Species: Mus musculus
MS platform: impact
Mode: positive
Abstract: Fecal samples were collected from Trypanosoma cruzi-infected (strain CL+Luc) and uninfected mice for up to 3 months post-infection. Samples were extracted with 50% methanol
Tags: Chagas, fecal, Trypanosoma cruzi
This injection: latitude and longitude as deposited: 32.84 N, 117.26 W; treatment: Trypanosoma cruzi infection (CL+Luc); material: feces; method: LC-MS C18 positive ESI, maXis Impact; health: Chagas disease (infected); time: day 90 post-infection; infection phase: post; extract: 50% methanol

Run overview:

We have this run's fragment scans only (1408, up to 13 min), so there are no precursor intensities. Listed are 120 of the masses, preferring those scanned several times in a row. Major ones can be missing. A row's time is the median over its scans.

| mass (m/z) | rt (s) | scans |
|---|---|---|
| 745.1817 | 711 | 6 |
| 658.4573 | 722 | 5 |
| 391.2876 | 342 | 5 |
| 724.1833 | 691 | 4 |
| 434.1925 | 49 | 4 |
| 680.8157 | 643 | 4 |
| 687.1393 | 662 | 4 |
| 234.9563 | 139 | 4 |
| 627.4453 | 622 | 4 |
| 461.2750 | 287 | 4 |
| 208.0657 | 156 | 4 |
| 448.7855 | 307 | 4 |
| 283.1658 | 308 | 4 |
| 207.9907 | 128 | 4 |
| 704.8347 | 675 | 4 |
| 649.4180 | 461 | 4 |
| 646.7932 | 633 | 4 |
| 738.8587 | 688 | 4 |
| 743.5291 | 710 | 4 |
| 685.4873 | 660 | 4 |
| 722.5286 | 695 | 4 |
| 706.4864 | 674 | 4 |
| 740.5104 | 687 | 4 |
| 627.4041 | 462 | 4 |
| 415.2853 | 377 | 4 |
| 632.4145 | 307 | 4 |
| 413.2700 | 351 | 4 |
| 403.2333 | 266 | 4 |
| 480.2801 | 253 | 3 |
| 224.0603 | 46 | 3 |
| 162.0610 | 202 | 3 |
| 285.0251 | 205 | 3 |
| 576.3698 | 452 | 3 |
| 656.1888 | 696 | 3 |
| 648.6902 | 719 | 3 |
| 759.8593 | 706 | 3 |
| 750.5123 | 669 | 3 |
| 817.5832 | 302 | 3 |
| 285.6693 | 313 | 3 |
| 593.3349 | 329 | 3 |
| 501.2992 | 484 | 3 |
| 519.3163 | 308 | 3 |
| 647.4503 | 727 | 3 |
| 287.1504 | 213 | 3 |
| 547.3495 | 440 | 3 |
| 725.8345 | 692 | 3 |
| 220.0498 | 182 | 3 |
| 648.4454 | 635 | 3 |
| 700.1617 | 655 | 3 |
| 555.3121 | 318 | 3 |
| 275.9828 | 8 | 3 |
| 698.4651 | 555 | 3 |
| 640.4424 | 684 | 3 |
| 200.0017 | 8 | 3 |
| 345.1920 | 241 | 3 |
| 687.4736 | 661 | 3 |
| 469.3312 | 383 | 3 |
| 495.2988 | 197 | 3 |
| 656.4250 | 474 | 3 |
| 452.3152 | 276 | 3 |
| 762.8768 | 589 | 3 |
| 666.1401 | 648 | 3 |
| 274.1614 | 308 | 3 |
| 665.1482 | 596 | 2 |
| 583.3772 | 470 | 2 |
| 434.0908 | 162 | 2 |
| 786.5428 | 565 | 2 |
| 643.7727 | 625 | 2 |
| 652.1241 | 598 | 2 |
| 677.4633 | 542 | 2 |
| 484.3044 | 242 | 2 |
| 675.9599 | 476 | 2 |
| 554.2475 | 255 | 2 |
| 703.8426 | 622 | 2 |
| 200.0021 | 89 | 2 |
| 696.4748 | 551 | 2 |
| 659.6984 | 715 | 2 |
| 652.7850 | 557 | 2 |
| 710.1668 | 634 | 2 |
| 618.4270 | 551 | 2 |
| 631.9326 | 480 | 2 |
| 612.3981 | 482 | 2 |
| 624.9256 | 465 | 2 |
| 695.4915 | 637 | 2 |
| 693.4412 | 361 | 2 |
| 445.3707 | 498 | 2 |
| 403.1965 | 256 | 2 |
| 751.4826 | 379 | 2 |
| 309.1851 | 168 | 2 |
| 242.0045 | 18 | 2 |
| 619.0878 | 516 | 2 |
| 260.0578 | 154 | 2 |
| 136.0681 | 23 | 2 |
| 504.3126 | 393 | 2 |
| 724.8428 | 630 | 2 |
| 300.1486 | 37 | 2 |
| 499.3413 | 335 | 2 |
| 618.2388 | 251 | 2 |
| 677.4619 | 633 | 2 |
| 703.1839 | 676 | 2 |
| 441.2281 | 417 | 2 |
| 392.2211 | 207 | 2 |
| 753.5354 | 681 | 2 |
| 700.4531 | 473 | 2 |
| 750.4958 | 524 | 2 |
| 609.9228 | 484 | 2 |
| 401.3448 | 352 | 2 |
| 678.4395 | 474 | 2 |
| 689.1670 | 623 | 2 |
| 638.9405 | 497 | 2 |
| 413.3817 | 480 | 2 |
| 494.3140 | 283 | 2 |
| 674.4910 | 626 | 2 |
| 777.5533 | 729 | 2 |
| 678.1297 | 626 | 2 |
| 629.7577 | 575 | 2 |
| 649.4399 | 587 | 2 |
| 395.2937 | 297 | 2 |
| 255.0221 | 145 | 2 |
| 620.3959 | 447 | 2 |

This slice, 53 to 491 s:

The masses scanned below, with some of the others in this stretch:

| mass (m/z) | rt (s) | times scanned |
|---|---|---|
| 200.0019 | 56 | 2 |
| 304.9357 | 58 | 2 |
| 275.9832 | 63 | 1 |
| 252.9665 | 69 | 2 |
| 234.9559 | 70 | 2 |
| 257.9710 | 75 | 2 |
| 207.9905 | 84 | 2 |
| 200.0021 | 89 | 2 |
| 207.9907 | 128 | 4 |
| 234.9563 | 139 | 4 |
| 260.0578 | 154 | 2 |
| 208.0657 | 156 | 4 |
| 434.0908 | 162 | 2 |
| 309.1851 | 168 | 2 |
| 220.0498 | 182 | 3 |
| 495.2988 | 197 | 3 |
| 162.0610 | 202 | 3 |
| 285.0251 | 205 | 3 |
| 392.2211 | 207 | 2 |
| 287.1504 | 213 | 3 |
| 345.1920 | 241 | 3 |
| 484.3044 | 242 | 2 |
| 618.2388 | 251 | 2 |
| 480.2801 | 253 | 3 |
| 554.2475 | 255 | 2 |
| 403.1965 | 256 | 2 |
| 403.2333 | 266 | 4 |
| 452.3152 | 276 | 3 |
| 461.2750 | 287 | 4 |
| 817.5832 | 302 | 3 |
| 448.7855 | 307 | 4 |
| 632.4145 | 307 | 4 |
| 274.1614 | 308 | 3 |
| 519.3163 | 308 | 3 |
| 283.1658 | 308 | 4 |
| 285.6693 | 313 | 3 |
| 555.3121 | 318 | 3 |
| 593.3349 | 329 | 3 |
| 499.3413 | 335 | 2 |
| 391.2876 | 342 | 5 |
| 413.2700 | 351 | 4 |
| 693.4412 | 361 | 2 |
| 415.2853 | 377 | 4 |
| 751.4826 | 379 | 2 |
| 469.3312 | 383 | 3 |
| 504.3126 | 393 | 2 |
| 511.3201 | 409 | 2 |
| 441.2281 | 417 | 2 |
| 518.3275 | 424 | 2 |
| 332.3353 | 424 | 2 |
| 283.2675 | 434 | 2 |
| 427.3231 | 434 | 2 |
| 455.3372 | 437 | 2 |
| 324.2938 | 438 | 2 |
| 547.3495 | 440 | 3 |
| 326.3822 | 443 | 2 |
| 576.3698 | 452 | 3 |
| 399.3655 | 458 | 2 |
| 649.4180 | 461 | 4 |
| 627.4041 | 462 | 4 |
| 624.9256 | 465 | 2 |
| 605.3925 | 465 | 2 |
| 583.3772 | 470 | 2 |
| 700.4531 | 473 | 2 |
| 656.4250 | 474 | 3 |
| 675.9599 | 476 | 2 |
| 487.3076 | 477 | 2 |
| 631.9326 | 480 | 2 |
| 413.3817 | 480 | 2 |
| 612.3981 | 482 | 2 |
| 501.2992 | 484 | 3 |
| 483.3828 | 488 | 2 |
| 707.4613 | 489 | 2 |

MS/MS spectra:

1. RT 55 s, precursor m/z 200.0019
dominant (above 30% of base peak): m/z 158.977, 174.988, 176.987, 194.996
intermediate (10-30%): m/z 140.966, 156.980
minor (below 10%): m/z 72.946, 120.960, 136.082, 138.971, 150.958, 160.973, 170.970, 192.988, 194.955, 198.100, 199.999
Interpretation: Likely inorganic or metal-containing ion. Estimated probability 0.80.

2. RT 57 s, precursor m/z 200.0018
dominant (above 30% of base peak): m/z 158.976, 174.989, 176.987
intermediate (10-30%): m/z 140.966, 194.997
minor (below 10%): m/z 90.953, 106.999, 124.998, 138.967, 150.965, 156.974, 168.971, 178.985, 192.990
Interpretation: Likely inorganic or metal-containing ion. Estimated probability 0.80.

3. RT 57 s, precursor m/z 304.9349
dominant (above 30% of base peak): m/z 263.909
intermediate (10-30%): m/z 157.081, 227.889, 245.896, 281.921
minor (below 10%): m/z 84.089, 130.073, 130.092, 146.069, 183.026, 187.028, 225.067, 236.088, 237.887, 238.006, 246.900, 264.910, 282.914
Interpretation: Likely inorganic or metal-containing ion. Estimated probability 0.80.

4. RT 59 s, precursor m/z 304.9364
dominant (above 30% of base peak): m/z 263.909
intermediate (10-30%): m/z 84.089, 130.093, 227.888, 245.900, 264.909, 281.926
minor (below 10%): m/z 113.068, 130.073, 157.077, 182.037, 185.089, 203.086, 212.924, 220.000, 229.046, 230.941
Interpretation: Likely inorganic or metal-containing ion. Estimated probability 0.80.

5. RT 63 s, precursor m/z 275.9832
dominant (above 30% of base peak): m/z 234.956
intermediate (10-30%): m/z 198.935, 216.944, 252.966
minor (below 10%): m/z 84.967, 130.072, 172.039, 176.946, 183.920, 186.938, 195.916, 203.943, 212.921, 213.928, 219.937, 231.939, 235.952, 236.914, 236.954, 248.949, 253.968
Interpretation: Likely inorganic or metal-containing ion. Estimated probability 0.80.

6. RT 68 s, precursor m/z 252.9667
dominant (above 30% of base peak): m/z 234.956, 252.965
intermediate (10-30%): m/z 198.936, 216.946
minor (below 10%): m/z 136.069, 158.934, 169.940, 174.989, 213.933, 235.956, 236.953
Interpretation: Likely inorganic or metal-containing ion. Estimated probability 0.80.

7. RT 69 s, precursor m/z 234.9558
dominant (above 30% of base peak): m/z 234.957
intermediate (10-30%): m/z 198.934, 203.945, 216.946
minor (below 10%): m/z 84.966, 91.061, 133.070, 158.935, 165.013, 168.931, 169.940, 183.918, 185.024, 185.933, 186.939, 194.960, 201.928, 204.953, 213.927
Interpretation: Likely inorganic or metal-containing ion. Estimated probability 0.80.

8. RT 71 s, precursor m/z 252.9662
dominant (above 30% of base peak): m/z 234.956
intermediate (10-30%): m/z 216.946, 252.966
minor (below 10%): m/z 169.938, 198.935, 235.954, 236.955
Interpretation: Likely inorganic or metal-containing ion. Estimated probability 0.80.

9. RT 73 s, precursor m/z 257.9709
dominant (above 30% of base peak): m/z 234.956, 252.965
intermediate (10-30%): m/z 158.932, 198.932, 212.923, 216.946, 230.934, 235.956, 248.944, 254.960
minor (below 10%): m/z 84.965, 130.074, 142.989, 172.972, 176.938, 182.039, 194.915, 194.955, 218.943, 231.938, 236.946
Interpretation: Likely inorganic or metal-containing ion. Estimated probability 0.80.

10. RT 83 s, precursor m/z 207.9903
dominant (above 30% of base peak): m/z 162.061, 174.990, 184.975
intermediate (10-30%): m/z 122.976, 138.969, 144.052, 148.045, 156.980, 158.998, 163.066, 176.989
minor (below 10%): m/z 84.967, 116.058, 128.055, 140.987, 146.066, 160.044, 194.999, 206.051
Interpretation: Likely inorganic or metal-containing ion. A better scan would help confirm this. Estimated probability 0.65.

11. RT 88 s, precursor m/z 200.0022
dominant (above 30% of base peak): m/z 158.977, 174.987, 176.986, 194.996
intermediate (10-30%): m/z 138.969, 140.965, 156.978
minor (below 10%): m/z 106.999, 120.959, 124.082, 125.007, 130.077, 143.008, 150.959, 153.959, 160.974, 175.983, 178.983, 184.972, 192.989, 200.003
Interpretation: Likely inorganic or metal-containing ion. Estimated probability 0.80.

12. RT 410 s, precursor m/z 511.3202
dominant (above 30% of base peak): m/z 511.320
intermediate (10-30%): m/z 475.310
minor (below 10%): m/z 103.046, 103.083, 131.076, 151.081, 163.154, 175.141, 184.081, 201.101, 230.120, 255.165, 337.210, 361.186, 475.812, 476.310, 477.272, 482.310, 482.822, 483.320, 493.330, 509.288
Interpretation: Tentative composition C26H49NaO6P+. This ion alone may not settle the call.

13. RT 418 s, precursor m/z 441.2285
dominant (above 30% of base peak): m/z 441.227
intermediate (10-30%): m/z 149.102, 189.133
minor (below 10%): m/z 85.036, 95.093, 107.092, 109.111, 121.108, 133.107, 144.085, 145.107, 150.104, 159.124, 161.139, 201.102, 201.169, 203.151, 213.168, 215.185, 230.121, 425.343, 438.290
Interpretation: Ion formula C24H34NaO6+; adduct and structure open. A better scan would help confirm this.

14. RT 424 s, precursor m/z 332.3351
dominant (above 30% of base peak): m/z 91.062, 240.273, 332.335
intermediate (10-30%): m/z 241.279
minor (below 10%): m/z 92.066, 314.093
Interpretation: Ion formula C23H42N+; adduct and structure open. A better scan would help confirm this. Much of the strong signal is not assigned to this ion.

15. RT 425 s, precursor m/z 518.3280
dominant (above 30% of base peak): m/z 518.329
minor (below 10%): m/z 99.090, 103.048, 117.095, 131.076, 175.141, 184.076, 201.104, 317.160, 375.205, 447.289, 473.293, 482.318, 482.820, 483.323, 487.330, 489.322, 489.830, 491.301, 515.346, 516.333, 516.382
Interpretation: Tentative composition C26H49NO7P+. A better scan would help confirm this.

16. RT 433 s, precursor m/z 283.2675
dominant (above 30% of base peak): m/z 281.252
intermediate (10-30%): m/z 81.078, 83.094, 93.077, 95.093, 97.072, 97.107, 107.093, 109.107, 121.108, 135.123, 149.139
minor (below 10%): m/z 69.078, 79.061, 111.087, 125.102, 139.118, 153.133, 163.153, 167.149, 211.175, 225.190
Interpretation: Tentative composition C18H35O2+. Much of the strong signal is not assigned to this ion.

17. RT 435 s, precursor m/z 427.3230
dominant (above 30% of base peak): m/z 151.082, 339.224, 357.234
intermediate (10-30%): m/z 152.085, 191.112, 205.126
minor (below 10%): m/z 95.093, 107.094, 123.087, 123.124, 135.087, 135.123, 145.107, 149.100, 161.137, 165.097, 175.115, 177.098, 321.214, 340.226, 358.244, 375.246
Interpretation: Tentative composition C28H43O3+. Much of the strong signal is not assigned to this ion.

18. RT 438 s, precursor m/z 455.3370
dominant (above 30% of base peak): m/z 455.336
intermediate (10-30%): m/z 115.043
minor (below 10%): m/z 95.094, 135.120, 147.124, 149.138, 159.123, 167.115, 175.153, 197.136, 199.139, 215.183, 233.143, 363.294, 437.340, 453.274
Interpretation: Tentative composition C24H48NaO6+. A better scan would help confirm this.

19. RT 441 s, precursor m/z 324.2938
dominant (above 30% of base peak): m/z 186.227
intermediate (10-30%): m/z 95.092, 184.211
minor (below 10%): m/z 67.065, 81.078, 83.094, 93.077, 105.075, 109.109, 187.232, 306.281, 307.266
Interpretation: Ion formula C20H38NO2+; adduct and structure open. Much of the strong signal is not assigned to this ion.

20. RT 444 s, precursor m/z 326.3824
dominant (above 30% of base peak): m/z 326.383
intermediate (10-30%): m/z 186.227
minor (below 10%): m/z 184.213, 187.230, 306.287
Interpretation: Tentative composition C22H48N+. A better scan would help confirm this.

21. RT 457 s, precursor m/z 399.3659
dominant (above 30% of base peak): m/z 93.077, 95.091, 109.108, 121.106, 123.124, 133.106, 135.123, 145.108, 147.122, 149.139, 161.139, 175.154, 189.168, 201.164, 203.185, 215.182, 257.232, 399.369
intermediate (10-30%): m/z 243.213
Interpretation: Tentative composition C28H47O+. A better scan would help confirm this.

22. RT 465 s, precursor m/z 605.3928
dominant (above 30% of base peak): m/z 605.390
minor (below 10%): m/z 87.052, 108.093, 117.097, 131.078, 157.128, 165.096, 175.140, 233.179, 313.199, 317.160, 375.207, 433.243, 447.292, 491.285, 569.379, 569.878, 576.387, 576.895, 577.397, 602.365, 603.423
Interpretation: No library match. No formula scored well. Precursor loses CO to 577.397.

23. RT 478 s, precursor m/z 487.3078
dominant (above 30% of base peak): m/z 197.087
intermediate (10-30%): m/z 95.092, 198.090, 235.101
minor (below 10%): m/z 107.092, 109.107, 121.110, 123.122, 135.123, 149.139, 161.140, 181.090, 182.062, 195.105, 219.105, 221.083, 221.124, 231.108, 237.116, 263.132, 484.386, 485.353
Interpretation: Ion formula C29H43O6+; adduct and structure open. A better scan would help confirm this. Much of the strong signal is not assigned to this ion.

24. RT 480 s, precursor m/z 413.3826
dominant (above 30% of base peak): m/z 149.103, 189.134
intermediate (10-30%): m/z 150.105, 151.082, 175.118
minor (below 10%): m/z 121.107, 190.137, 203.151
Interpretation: Tentative composition C29H49O+. A better scan would help confirm this. Much of the strong signal is not assigned to this ion.

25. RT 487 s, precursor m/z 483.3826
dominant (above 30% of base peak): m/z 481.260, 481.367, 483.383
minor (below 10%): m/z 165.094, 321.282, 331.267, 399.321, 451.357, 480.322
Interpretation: Tentative composition C30H52NaO3+. A better scan would help confirm this.

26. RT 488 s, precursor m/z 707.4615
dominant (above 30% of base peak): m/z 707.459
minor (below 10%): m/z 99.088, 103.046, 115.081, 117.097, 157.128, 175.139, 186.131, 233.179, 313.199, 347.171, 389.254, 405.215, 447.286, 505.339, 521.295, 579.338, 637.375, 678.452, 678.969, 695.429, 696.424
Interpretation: Tentative composition C34H68NaO13+. A better scan would help confirm this.

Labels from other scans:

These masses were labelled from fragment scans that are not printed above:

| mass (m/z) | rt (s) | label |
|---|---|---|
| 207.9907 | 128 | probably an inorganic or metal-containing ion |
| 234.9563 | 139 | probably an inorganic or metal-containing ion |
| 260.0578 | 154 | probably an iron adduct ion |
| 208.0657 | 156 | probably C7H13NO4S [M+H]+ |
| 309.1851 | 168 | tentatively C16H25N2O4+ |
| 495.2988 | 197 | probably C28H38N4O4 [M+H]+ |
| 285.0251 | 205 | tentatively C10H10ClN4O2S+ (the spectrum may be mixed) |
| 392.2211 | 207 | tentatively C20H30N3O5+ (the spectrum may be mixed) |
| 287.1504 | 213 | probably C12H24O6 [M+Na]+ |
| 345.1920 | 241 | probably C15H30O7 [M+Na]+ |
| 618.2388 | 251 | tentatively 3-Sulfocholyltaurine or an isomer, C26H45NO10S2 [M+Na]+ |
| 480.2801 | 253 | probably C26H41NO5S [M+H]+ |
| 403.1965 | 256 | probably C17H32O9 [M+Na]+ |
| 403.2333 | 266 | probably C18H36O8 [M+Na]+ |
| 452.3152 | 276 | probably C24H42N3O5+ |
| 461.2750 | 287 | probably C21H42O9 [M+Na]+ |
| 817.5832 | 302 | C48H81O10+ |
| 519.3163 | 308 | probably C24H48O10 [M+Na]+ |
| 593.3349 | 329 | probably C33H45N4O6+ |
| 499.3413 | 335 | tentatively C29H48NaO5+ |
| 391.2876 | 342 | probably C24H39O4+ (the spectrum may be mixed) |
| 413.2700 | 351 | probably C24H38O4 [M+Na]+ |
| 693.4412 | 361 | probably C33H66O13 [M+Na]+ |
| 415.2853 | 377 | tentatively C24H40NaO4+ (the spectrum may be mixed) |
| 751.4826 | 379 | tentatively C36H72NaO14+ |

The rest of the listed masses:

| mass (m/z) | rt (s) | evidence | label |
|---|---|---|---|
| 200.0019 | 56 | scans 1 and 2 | probably an inorganic or metal-containing ion |
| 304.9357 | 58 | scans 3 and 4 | probably an inorganic or metal-containing ion |
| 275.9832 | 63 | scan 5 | probably an inorganic or metal-containing ion |
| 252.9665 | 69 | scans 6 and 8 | probably an inorganic or metal-containing ion |
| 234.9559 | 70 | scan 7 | probably an inorganic or metal-containing ion |
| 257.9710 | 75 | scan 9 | probably an inorganic or metal-containing ion |
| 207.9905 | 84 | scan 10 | probably an inorganic or metal-containing ion |
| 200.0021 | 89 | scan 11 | probably an inorganic or metal-containing ion |
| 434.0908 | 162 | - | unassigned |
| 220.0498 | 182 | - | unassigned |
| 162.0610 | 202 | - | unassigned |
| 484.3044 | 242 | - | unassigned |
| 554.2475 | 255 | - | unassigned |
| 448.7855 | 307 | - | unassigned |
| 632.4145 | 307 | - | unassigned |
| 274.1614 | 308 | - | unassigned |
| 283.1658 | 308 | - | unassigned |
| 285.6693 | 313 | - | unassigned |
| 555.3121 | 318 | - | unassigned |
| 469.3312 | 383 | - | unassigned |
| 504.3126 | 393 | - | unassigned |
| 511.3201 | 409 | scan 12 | tentatively C26H49NaO6P+ |
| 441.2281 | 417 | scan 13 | probably C24H34NaO6+ |
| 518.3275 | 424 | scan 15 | tentatively C26H49NO7P+, in a PEG-type series, so probably a contaminant |
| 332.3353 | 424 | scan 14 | probably C23H42N+ (the spectrum may be mixed) |
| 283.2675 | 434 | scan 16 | tentatively C18H35O2+ (the spectrum may be mixed) |
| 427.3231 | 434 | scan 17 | tentatively C28H43O3+ (the spectrum may be mixed) |
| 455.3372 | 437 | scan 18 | tentatively C24H48NaO6+ |
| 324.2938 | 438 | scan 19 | probably C20H38NO2+ (the spectrum may be mixed) |
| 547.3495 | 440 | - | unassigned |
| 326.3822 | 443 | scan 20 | tentatively C22H48N+ |
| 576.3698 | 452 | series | probably a PEG-type polymer or detergent, in a series with steps of C2H4O |
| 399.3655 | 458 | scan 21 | tentatively C28H47O+ |
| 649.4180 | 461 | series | probably a PEG-type polymer or detergent, in a series with steps of C2H4O |
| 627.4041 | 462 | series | probably a PEG-type polymer or detergent, in a series with steps of C2H4O |
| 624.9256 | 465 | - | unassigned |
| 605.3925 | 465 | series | probably a PEG-type polymer or detergent, in a series with steps of C2H4O |
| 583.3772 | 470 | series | probably a PEG-type polymer or detergent, in a series with steps of C2H4O |
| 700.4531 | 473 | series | probably a PEG-type polymer or detergent, in a series with steps of C2H4O |
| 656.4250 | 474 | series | probably a PEG-type polymer or detergent, in a series with steps of C2H4O |
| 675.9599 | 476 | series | probably a PEG-type polymer or detergent, in a series with steps of C2H4O |
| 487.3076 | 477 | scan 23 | probably C29H43O6+ (the spectrum may be mixed) |
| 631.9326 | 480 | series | probably a PEG-type polymer or detergent, in a series with steps of C2H4O |
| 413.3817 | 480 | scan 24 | tentatively C29H49O+ (the spectrum may be mixed) |
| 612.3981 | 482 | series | probably a PEG-type polymer or detergent, in a series with steps of C2H4O |
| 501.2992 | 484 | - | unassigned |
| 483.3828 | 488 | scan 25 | tentatively C30H52NaO3+ |
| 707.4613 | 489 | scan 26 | tentatively C34H68NaO13+, in a PEG-type series, so probably a contaminant |